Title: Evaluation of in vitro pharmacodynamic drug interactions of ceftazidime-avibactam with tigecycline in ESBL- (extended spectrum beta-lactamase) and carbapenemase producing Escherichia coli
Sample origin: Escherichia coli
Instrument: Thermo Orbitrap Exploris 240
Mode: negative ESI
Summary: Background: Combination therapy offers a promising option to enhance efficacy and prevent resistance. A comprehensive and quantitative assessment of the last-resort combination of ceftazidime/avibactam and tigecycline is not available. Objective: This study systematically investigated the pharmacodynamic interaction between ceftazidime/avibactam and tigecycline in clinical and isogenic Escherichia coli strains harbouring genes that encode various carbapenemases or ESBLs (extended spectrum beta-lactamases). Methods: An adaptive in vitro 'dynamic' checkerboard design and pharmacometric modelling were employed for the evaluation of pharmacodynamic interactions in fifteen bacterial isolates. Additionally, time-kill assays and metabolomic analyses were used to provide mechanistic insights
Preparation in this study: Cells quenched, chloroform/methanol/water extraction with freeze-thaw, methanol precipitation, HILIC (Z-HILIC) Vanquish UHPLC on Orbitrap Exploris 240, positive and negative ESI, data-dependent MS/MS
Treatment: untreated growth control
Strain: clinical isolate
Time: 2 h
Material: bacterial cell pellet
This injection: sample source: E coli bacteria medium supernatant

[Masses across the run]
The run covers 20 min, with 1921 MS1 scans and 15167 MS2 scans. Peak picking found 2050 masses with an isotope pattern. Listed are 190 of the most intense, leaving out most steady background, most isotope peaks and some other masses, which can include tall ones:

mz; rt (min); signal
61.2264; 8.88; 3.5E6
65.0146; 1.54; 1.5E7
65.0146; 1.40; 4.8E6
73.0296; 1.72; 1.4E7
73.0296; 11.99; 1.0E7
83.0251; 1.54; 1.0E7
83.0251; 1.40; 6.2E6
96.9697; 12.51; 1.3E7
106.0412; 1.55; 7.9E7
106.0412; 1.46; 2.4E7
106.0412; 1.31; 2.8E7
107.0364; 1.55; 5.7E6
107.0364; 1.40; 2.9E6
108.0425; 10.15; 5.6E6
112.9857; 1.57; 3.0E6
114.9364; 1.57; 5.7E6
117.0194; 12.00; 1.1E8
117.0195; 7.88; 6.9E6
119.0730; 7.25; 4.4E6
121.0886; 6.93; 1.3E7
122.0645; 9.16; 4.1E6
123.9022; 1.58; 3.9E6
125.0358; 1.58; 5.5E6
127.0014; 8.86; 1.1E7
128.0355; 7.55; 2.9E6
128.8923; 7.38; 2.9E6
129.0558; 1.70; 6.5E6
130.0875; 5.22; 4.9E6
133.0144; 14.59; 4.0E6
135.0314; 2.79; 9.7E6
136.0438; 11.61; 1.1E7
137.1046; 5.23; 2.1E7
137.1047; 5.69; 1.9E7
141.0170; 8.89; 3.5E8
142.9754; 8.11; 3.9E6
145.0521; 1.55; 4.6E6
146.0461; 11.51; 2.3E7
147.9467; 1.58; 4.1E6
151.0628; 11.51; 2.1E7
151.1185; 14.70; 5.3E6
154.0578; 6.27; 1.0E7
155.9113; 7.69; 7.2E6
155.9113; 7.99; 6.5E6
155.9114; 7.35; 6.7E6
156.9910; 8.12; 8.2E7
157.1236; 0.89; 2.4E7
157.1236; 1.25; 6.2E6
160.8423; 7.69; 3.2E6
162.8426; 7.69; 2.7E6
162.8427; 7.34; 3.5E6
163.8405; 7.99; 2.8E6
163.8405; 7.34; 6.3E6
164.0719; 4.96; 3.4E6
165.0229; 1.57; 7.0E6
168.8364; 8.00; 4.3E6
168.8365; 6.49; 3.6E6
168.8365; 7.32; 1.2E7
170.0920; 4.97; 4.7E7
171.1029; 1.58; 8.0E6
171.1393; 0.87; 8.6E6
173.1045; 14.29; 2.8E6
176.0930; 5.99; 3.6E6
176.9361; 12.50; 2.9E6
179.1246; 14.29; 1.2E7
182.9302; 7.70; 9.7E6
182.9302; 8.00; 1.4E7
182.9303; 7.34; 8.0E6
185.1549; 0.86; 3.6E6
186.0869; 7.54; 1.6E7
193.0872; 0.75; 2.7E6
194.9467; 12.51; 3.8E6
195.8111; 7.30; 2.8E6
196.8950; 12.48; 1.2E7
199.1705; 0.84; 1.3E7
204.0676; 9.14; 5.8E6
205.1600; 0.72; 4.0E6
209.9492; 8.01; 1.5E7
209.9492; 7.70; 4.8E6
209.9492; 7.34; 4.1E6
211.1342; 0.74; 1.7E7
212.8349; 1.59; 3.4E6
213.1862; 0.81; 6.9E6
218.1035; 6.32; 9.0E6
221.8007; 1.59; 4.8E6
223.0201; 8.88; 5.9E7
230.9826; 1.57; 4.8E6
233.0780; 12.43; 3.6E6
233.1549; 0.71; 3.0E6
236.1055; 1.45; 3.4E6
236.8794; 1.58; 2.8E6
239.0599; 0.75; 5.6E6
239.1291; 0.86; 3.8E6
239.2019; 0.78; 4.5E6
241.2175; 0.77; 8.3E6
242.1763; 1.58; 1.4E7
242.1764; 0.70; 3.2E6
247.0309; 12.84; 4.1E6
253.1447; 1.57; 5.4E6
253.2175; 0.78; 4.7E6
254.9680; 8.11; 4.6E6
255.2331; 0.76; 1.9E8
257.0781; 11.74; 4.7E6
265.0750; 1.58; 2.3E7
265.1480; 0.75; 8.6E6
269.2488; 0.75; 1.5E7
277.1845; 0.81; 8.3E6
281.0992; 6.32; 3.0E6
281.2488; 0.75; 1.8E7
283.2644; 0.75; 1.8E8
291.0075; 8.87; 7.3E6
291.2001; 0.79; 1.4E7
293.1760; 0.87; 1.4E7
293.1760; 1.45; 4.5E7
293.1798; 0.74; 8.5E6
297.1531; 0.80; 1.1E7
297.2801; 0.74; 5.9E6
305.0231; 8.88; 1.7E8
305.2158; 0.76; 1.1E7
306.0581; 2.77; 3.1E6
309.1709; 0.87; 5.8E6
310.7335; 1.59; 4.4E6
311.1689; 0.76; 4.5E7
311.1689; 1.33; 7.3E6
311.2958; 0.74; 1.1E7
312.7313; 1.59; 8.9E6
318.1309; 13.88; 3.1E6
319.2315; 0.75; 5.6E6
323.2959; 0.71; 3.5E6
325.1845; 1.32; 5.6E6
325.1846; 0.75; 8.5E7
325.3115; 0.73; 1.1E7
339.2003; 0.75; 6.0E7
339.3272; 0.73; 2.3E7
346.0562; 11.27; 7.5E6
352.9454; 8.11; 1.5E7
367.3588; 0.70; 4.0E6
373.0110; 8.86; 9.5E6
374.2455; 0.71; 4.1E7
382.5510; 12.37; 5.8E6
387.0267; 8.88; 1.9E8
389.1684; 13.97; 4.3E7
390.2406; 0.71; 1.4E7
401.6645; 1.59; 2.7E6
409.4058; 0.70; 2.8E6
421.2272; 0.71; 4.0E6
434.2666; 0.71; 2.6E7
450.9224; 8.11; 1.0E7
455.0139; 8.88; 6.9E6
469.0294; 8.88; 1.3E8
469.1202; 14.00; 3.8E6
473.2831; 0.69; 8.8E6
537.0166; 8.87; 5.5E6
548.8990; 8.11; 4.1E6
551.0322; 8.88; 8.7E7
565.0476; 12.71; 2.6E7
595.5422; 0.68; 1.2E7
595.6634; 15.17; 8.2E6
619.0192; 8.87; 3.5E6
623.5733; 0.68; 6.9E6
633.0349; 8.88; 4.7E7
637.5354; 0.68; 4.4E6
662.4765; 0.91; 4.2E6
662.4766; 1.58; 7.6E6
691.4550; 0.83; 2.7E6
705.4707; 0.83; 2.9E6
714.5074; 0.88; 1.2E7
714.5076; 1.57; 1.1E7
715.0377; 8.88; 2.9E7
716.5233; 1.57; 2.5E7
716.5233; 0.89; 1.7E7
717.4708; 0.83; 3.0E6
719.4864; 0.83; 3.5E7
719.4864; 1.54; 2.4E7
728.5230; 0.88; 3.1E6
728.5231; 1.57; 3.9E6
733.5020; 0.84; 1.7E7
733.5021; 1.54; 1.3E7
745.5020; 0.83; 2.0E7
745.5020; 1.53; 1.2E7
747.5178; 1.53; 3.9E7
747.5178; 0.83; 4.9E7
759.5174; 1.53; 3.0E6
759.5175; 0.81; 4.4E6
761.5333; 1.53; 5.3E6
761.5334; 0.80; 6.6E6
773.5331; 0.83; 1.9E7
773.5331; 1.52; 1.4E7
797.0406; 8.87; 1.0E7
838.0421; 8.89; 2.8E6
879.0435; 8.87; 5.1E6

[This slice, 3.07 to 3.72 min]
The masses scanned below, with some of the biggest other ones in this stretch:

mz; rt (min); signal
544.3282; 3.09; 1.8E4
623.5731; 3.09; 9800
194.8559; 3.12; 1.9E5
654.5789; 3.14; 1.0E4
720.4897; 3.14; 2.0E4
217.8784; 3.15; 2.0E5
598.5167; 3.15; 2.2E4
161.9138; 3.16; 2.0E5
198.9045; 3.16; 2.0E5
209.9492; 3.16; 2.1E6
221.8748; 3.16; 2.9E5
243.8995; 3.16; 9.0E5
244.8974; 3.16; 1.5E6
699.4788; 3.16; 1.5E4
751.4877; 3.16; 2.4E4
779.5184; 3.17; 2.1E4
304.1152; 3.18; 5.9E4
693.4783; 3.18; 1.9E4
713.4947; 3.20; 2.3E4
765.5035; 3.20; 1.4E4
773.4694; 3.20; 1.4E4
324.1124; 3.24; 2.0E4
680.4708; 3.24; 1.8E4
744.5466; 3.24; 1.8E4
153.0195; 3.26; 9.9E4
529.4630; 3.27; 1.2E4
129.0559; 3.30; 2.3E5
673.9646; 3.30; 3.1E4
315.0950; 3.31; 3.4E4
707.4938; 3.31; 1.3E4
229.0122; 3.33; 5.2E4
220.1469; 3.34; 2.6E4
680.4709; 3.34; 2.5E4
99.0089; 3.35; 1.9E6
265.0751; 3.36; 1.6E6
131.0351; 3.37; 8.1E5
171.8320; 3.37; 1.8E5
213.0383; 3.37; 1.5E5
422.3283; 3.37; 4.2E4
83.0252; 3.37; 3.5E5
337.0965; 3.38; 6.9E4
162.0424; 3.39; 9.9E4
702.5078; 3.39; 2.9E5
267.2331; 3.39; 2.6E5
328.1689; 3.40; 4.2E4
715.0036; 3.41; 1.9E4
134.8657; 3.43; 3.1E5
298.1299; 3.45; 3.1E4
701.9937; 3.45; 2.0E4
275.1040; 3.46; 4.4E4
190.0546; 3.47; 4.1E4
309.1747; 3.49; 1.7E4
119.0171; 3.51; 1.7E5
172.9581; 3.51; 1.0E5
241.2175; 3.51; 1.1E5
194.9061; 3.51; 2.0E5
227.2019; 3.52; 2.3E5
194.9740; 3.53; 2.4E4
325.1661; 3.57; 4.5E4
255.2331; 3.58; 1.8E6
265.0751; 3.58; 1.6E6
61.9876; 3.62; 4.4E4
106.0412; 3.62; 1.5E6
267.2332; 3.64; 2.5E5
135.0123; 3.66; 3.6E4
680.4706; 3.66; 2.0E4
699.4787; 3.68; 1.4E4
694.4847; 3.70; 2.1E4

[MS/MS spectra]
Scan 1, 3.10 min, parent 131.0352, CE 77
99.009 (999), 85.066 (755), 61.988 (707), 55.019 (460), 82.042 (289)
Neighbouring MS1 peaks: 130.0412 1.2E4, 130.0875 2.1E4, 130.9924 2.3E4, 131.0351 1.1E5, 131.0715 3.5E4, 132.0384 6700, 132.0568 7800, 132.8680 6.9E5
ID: Composition C5H7O4-; not identified further.

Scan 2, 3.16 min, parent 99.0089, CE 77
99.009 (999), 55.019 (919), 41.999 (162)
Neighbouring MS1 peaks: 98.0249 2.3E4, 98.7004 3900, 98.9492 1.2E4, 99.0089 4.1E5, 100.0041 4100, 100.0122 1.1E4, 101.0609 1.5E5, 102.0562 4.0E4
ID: Likely formula C4H4O3 ([M-H]-, ion C4H3O3-).
Possible structures for C4H4O3 [M-H]- (probability): Succinic anhydride, O=C1CCC(=O)O1 33% | 4-oxobut-3-enoic acid, O=C=CCC(=O)O 5% | 3-methyloxirene-2-carboxylic acid, CC1=C(C(=O)O)O1 4% | 2H-oxete-3-carboxylic acid, O=C(O)C1=COC1 4% | other 54%
Peak assignments: 55.019: C3H3O- (loss of CO2) | 99.009: C4H3O3- precursor

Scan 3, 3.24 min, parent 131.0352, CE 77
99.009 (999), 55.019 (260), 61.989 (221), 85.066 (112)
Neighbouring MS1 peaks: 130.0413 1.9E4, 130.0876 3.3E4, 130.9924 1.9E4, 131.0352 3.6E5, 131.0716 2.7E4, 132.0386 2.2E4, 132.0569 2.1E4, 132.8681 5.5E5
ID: Composition C5H7O4-; not identified further.
Peak assignments: 55.019: C3H3O- (loss of C2H4O3) | 99.009: C4H3O3- (loss of CH4O)

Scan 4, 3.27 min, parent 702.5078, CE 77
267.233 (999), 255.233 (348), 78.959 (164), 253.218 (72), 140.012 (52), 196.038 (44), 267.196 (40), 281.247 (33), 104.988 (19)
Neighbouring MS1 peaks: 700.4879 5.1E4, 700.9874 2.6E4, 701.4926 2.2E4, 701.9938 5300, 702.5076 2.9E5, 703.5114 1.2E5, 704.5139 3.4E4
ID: Fragments are those of a phosphatidylethanolamine. Mass fits PE 16:0_17:1, C38H74NO8P, as [M-H]-. Chain lengths come from the fragments; sn-positions and double-bond positions are open.
Peak assignments: 78.959: O3P- | 140.012: C2H7NO4P- | 196.038: C5H11NO5P- | 253.218: C16H29O2- | 255.233: C16H31O2- | 267.233: C17H31O2-

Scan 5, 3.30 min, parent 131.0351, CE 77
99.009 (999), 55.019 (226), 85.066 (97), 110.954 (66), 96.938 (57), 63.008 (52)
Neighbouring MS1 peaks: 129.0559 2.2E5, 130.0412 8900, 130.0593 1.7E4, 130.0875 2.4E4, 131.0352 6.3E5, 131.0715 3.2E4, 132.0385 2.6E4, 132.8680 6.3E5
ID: Composition C5H7O4-; not identified further.
Peak assignments: 55.019: C3H3O- (loss of C2H4O3) | 63.008: CH3O3- (loss of C4H4O) | 99.009: C4H3O3- (loss of CH4O)

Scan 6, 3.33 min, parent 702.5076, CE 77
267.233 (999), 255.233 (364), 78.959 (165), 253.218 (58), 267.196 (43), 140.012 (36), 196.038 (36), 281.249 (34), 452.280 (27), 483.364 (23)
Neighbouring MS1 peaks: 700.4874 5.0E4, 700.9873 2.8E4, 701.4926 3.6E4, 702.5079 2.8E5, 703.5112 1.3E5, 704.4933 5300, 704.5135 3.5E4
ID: Lipid: PE 16:0_17:1 (C38H74NO8P, [M-H]-). Double-bond positions are not determined.
Peak assignments: 78.959: O3P- | 253.218: C16H29O2- | 255.233: C16H31O2- | 267.196: C16H27O3- | 267.233: C17H31O2-

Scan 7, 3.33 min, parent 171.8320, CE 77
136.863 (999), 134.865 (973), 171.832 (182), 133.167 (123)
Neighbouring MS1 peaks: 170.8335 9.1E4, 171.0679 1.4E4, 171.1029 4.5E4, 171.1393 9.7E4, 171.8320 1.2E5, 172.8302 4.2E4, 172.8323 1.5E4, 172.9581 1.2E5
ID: Reads as inorganic or metal-containing ion. This scan alone may not settle the call.

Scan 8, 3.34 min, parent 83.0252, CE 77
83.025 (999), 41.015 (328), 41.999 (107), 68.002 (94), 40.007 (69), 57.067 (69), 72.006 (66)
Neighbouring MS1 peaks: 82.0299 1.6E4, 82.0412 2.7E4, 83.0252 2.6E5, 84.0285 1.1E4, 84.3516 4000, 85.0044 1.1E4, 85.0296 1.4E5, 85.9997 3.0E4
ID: Likely formula C3H4N2O ([M-H]-, ion C3H3N2O-).
Possible structures for C3H4N2O [M-H]- (probability): N-cyanoacetamide, CC(=O)NC#N 43% | other 57%
Peak assignments: 41.999: CNO- (loss of C2H3N) | 68.002: C2N2O-• | 83.025: C3H3N2O- precursor

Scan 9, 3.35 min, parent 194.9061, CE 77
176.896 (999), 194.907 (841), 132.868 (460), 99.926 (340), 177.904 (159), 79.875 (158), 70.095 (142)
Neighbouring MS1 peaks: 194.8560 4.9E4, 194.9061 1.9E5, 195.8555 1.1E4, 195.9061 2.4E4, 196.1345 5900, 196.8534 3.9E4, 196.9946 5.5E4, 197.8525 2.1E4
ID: Reads as inorganic or metal-containing ion. This scan alone may not settle the call.

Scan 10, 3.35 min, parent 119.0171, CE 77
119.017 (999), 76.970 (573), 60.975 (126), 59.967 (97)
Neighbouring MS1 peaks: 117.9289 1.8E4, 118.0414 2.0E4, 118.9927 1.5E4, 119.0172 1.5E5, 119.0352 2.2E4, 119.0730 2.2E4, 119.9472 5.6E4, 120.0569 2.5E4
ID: Ion formula probably C4H7O2S-. Likely class: Sulfonyls.
Peak assignments: 60.975: CHOS- (loss of C3H6O) | 76.970: CHO2S- (loss of C3H6) | 119.017: C4H7O2S- precursor

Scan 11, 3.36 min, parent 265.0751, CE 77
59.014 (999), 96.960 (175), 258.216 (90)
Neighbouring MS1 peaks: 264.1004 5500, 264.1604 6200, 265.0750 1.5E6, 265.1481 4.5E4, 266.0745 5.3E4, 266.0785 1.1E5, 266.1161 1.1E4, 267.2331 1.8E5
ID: Ion formula probably C10H17O6S-.
Peak assignments: 59.014: C2H3O2- | 96.960: HO4S-

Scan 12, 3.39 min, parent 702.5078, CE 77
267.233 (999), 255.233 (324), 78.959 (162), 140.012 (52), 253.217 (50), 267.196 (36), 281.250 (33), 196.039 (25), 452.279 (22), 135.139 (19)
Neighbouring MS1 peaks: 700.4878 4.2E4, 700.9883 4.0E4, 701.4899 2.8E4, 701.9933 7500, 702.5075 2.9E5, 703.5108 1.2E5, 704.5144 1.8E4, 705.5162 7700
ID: Fragments are those of a phosphatidylethanolamine. Mass fits PE 16:0_17:1, C38H74NO8P, as [M-H]-. Chain lengths come from the fragments; sn-positions and double-bond positions are open.
Peak assignments: 78.959: O3P- | 140.012: C2H7NO4P- | 253.217: C16H29O2- | 255.233: C16H31O2- | 267.233: C17H31O2-

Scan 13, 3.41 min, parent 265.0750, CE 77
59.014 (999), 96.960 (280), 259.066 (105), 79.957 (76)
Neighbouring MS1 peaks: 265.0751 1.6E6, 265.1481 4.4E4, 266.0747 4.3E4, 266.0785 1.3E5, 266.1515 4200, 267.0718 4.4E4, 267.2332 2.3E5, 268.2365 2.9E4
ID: Likely formula C10H18O6S ([M-H]-, ion C10H17O6S-). This scan alone may not settle the call.
Peak assignments: 59.014: C2H3O2- | 96.960: HO4S-

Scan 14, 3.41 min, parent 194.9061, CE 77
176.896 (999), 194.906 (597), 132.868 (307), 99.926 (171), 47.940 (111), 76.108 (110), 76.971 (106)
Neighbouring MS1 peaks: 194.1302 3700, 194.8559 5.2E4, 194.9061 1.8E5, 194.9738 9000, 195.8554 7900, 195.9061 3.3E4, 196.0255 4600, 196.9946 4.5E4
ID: Reads as inorganic or metal-containing ion. This scan alone may not settle the call.

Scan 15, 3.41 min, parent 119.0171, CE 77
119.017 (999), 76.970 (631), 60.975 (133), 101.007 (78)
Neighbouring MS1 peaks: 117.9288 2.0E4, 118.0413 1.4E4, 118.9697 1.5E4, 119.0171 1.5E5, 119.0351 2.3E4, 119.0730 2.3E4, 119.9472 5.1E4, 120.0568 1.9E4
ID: Ion formula probably C4H7O2S-. Likely class: Sulfonyls.
Peak assignments: 60.975: CHOS- (loss of C3H6O) | 76.970: CHO2S- (loss of C3H6) | 101.007: C4H5OS- (loss of H2O) | 119.017: C4H7O2S- precursor

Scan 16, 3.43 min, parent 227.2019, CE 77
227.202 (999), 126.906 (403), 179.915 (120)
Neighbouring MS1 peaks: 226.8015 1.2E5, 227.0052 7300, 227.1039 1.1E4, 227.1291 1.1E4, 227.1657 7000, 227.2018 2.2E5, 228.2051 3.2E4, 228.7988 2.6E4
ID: Composition C14H27O2-; not identified further. This scan alone may not settle the call.

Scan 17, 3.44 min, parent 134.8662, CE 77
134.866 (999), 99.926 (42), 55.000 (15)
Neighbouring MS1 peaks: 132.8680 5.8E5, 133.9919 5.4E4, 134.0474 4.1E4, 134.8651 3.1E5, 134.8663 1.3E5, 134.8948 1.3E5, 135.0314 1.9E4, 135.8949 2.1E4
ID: Reads as inorganic or metal-containing ion. This scan alone may not settle the call. The spectrum may be mixed.

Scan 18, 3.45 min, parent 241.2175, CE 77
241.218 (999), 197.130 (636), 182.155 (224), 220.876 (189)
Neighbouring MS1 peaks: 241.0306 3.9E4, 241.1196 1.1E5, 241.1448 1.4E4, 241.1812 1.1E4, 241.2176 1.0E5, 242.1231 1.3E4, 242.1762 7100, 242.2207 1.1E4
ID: Composition C15H29O2-; not identified further. The spectrum may be mixed.

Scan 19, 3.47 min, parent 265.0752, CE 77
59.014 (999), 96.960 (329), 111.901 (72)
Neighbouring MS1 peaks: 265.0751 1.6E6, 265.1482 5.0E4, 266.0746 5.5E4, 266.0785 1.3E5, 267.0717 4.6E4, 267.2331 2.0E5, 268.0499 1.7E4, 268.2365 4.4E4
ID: Ion formula probably C10H17O6S-.
Peak assignments: 59.014: C2H3O2- | 96.960: HO4S-

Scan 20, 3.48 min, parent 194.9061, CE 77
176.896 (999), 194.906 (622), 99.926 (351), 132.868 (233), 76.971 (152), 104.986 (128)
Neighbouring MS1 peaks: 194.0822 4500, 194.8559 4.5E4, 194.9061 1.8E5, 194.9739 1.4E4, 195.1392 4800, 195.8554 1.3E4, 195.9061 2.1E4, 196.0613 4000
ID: Reads as inorganic or metal-containing ion.

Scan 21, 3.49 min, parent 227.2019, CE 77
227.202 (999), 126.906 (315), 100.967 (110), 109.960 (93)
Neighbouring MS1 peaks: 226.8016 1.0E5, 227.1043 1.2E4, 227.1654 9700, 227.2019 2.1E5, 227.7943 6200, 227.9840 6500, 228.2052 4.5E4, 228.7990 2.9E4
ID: Ion formula probably C14H27O2-.

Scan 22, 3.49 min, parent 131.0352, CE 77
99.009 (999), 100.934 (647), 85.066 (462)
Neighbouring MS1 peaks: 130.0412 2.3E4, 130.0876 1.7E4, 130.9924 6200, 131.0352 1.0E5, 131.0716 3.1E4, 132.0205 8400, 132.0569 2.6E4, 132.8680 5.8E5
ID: Composition C5H7O4-; not identified further.

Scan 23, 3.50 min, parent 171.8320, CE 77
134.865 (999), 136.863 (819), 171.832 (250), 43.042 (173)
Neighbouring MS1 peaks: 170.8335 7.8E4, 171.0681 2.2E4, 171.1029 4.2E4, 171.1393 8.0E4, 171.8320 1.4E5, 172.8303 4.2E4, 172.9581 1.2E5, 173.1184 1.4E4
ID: Reads as inorganic or metal-containing ion. This scan alone may not settle the call.

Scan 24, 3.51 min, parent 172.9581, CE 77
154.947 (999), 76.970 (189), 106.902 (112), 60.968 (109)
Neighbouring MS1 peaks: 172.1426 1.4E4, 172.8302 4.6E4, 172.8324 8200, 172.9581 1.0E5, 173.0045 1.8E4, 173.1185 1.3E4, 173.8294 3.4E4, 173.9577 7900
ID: Reads as inorganic or metal-containing ion.

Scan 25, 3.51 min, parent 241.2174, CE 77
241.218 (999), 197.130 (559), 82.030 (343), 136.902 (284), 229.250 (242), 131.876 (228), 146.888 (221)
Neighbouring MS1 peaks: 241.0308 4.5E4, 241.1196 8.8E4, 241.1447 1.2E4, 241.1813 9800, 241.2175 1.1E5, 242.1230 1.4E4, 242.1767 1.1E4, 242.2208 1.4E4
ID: Ion formula probably C15H29O2-. Some main peaks are unassigned, so the spectrum may be mixed. The spectrum may be mixed.

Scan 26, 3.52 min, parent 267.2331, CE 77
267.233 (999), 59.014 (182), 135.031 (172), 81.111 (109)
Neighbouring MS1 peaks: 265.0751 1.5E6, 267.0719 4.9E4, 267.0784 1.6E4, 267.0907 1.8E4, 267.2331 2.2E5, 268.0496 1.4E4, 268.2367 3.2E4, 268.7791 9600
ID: Ion formula probably C17H31O2-.

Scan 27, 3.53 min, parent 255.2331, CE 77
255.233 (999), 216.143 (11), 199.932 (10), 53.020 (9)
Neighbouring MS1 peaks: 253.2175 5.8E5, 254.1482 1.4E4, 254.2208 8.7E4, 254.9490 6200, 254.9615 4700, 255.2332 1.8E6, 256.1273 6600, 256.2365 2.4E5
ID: Composition C16H31O2-; not identified further. May be an in-source fragment.

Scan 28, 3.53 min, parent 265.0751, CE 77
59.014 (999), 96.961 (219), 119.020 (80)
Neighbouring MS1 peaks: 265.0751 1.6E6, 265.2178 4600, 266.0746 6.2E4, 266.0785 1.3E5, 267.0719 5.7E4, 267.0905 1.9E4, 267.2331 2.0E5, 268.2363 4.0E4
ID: Likely formula C10H18O6S ([M-H]-, ion C10H17O6S-).
Peak assignments: 59.014: C2H3O2- | 96.961: HO4S-

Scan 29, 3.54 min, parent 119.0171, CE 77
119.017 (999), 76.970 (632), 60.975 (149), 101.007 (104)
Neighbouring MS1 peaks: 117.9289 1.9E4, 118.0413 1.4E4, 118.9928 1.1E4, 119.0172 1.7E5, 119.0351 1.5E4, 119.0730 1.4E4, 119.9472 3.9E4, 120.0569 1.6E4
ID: Ion formula probably C4H7O2S-. Likely class: Sulfonyls.
Peak assignments: 60.975: CHOS- (loss of C3H6O) | 76.970: CHO2S- (loss of C3H6) | 101.007: C4H5OS- (loss of H2O) | 119.017: C4H7O2S- precursor

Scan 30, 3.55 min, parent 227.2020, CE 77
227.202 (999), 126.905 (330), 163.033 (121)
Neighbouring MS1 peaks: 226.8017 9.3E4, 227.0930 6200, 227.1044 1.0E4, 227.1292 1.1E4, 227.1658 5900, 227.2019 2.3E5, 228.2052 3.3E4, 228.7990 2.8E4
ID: Composition C14H27O2-; not identified further. This scan alone may not settle the call.

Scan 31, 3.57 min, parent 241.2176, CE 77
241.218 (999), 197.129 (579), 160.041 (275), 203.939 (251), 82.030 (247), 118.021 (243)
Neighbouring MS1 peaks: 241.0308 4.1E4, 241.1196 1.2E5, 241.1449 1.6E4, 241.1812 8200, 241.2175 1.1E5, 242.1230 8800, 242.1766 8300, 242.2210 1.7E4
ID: Composition C15H29O2-; not identified further. Some main peaks are unassigned, so the spectrum may be mixed. The spectrum may be mixed.

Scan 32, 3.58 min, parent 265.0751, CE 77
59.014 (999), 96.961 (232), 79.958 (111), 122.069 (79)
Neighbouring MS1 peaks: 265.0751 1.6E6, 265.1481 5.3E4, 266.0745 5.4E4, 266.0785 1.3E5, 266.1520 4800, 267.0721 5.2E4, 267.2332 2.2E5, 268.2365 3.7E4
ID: Likely formula C10H18O6S ([M-H]-, ion C10H17O6S-). This scan alone may not settle the call.
Peak assignments: 59.014: C2H3O2- | 96.961: HO4S-

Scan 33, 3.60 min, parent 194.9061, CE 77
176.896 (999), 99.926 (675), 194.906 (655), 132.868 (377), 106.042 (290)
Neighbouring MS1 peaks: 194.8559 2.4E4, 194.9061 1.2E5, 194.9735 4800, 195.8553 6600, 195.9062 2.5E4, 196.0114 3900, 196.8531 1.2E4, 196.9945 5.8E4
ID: Reads as inorganic or metal-containing ion.

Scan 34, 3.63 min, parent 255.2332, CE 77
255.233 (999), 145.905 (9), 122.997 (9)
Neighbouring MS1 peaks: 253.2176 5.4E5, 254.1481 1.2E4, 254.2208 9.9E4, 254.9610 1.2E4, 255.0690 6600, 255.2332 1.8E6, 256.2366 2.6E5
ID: Composition C16H31O2-; not identified further. This scan alone may not settle the call.

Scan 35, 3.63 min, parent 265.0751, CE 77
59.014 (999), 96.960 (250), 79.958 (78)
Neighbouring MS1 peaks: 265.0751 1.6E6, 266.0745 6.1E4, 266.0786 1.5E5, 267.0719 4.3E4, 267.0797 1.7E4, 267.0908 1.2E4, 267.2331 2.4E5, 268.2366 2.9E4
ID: Composition C10H17O6S-; not identified further. This scan alone may not settle the call.
Peak assignments: 59.014: C2H3O2- | 96.960: HO4S-

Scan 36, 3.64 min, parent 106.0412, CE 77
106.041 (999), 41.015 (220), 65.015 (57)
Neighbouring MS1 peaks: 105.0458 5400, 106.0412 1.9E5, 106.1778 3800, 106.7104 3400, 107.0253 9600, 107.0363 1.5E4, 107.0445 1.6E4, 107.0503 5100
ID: Likely formula C5H5N3 ([M-H]-, ion C5H4N3-).
Possible structures for C5H5N3 [M-H]- (probability): 5-ethynyl-1H-imidazol-2-amine, C#Cc1cnc(N)[nH]1 11% | CC(CC#N)=NC#N (in silico) 4% | other 85%
Peak assignments: 65.015: C3HN2- (loss of C2H3N) | 106.041: C5H4N3- precursor

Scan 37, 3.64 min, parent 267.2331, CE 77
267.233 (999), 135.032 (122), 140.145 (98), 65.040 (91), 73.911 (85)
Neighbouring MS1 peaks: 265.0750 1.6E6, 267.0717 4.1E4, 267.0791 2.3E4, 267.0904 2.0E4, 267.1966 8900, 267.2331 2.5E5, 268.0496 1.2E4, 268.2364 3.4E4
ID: Composition C17H31O2-; not identified further.

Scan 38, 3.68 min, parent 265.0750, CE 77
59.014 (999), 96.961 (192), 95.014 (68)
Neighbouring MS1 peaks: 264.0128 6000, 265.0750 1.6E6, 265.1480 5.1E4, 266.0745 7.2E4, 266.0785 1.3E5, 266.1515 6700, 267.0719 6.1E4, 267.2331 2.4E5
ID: Ion formula probably C10H17O6S-.
Peak assignments: 59.014: C2H3O2- | 95.014: C5H3O2- | 96.961: HO4S-

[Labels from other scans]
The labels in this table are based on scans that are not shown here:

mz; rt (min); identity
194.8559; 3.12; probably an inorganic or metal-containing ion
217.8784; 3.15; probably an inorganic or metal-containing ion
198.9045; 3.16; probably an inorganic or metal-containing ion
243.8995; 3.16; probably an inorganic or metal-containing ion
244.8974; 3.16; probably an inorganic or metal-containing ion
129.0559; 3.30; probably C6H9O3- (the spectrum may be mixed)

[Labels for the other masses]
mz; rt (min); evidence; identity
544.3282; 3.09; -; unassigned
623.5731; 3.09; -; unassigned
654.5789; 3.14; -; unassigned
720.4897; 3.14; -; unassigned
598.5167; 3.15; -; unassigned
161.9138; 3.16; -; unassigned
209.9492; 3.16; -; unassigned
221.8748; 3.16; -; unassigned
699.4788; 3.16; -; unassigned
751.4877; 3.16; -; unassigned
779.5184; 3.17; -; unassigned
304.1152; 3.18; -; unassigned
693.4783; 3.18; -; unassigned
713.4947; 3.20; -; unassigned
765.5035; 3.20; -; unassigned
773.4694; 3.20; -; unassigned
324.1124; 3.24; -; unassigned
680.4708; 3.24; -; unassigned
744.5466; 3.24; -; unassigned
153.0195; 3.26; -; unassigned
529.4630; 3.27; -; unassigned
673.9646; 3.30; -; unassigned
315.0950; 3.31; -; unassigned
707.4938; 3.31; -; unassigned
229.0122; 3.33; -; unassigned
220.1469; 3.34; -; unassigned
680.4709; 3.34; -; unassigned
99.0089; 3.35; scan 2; probably C4H4O3 [M-H]-
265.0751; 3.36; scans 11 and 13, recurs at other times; probably C10H18O6S [M-H]- (perhaps background, or a peak's tail)
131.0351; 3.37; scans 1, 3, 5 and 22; probably C5H7O4-
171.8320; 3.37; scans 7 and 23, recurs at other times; probably an inorganic or metal-containing ion (perhaps background, or a peak's tail)
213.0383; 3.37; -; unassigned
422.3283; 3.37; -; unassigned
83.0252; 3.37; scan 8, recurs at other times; probably C3H4N2O [M-H]- (perhaps background, or a peak's tail)
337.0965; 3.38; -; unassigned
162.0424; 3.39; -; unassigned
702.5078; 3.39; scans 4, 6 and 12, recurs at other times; PE 16:0_17:1, C38H74NO8P [M-H]- (perhaps background, or a peak's tail)
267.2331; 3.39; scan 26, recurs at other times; tentatively C17H31O2- (perhaps background, or a peak's tail)
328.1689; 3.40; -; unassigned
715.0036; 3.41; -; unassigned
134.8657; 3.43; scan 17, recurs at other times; probably an inorganic or metal-containing ion (perhaps background, or a peak's tail)
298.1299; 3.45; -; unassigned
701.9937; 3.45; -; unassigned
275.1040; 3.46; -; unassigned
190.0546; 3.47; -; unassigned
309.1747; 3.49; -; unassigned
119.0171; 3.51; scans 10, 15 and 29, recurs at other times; tentatively C4H7O2S- (perhaps background, or a peak's tail)
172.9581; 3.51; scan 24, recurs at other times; probably an inorganic or metal-containing ion (perhaps background, or a peak's tail)
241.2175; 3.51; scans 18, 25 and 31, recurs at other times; probably C15H29O2- (the spectrum may be mixed) (perhaps background, or a peak's tail)
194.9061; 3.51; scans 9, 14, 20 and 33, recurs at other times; probably an inorganic or metal-containing ion (perhaps background, or a peak's tail)
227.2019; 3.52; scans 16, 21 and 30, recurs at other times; probably C14H27O2- (perhaps background, or a peak's tail)
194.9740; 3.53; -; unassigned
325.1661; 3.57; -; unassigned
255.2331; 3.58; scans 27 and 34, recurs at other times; probably C16H31O2- (perhaps background, or a peak's tail)
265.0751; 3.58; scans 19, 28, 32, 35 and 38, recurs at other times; probably C10H18O6S [M-H]- (perhaps background, or a peak's tail)
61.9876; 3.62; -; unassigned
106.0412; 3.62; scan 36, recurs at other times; probably C5H5N3 [M-H]- (perhaps background, or a peak's tail)
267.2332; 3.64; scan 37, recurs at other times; probably C17H31O2- (perhaps background, or a peak's tail)
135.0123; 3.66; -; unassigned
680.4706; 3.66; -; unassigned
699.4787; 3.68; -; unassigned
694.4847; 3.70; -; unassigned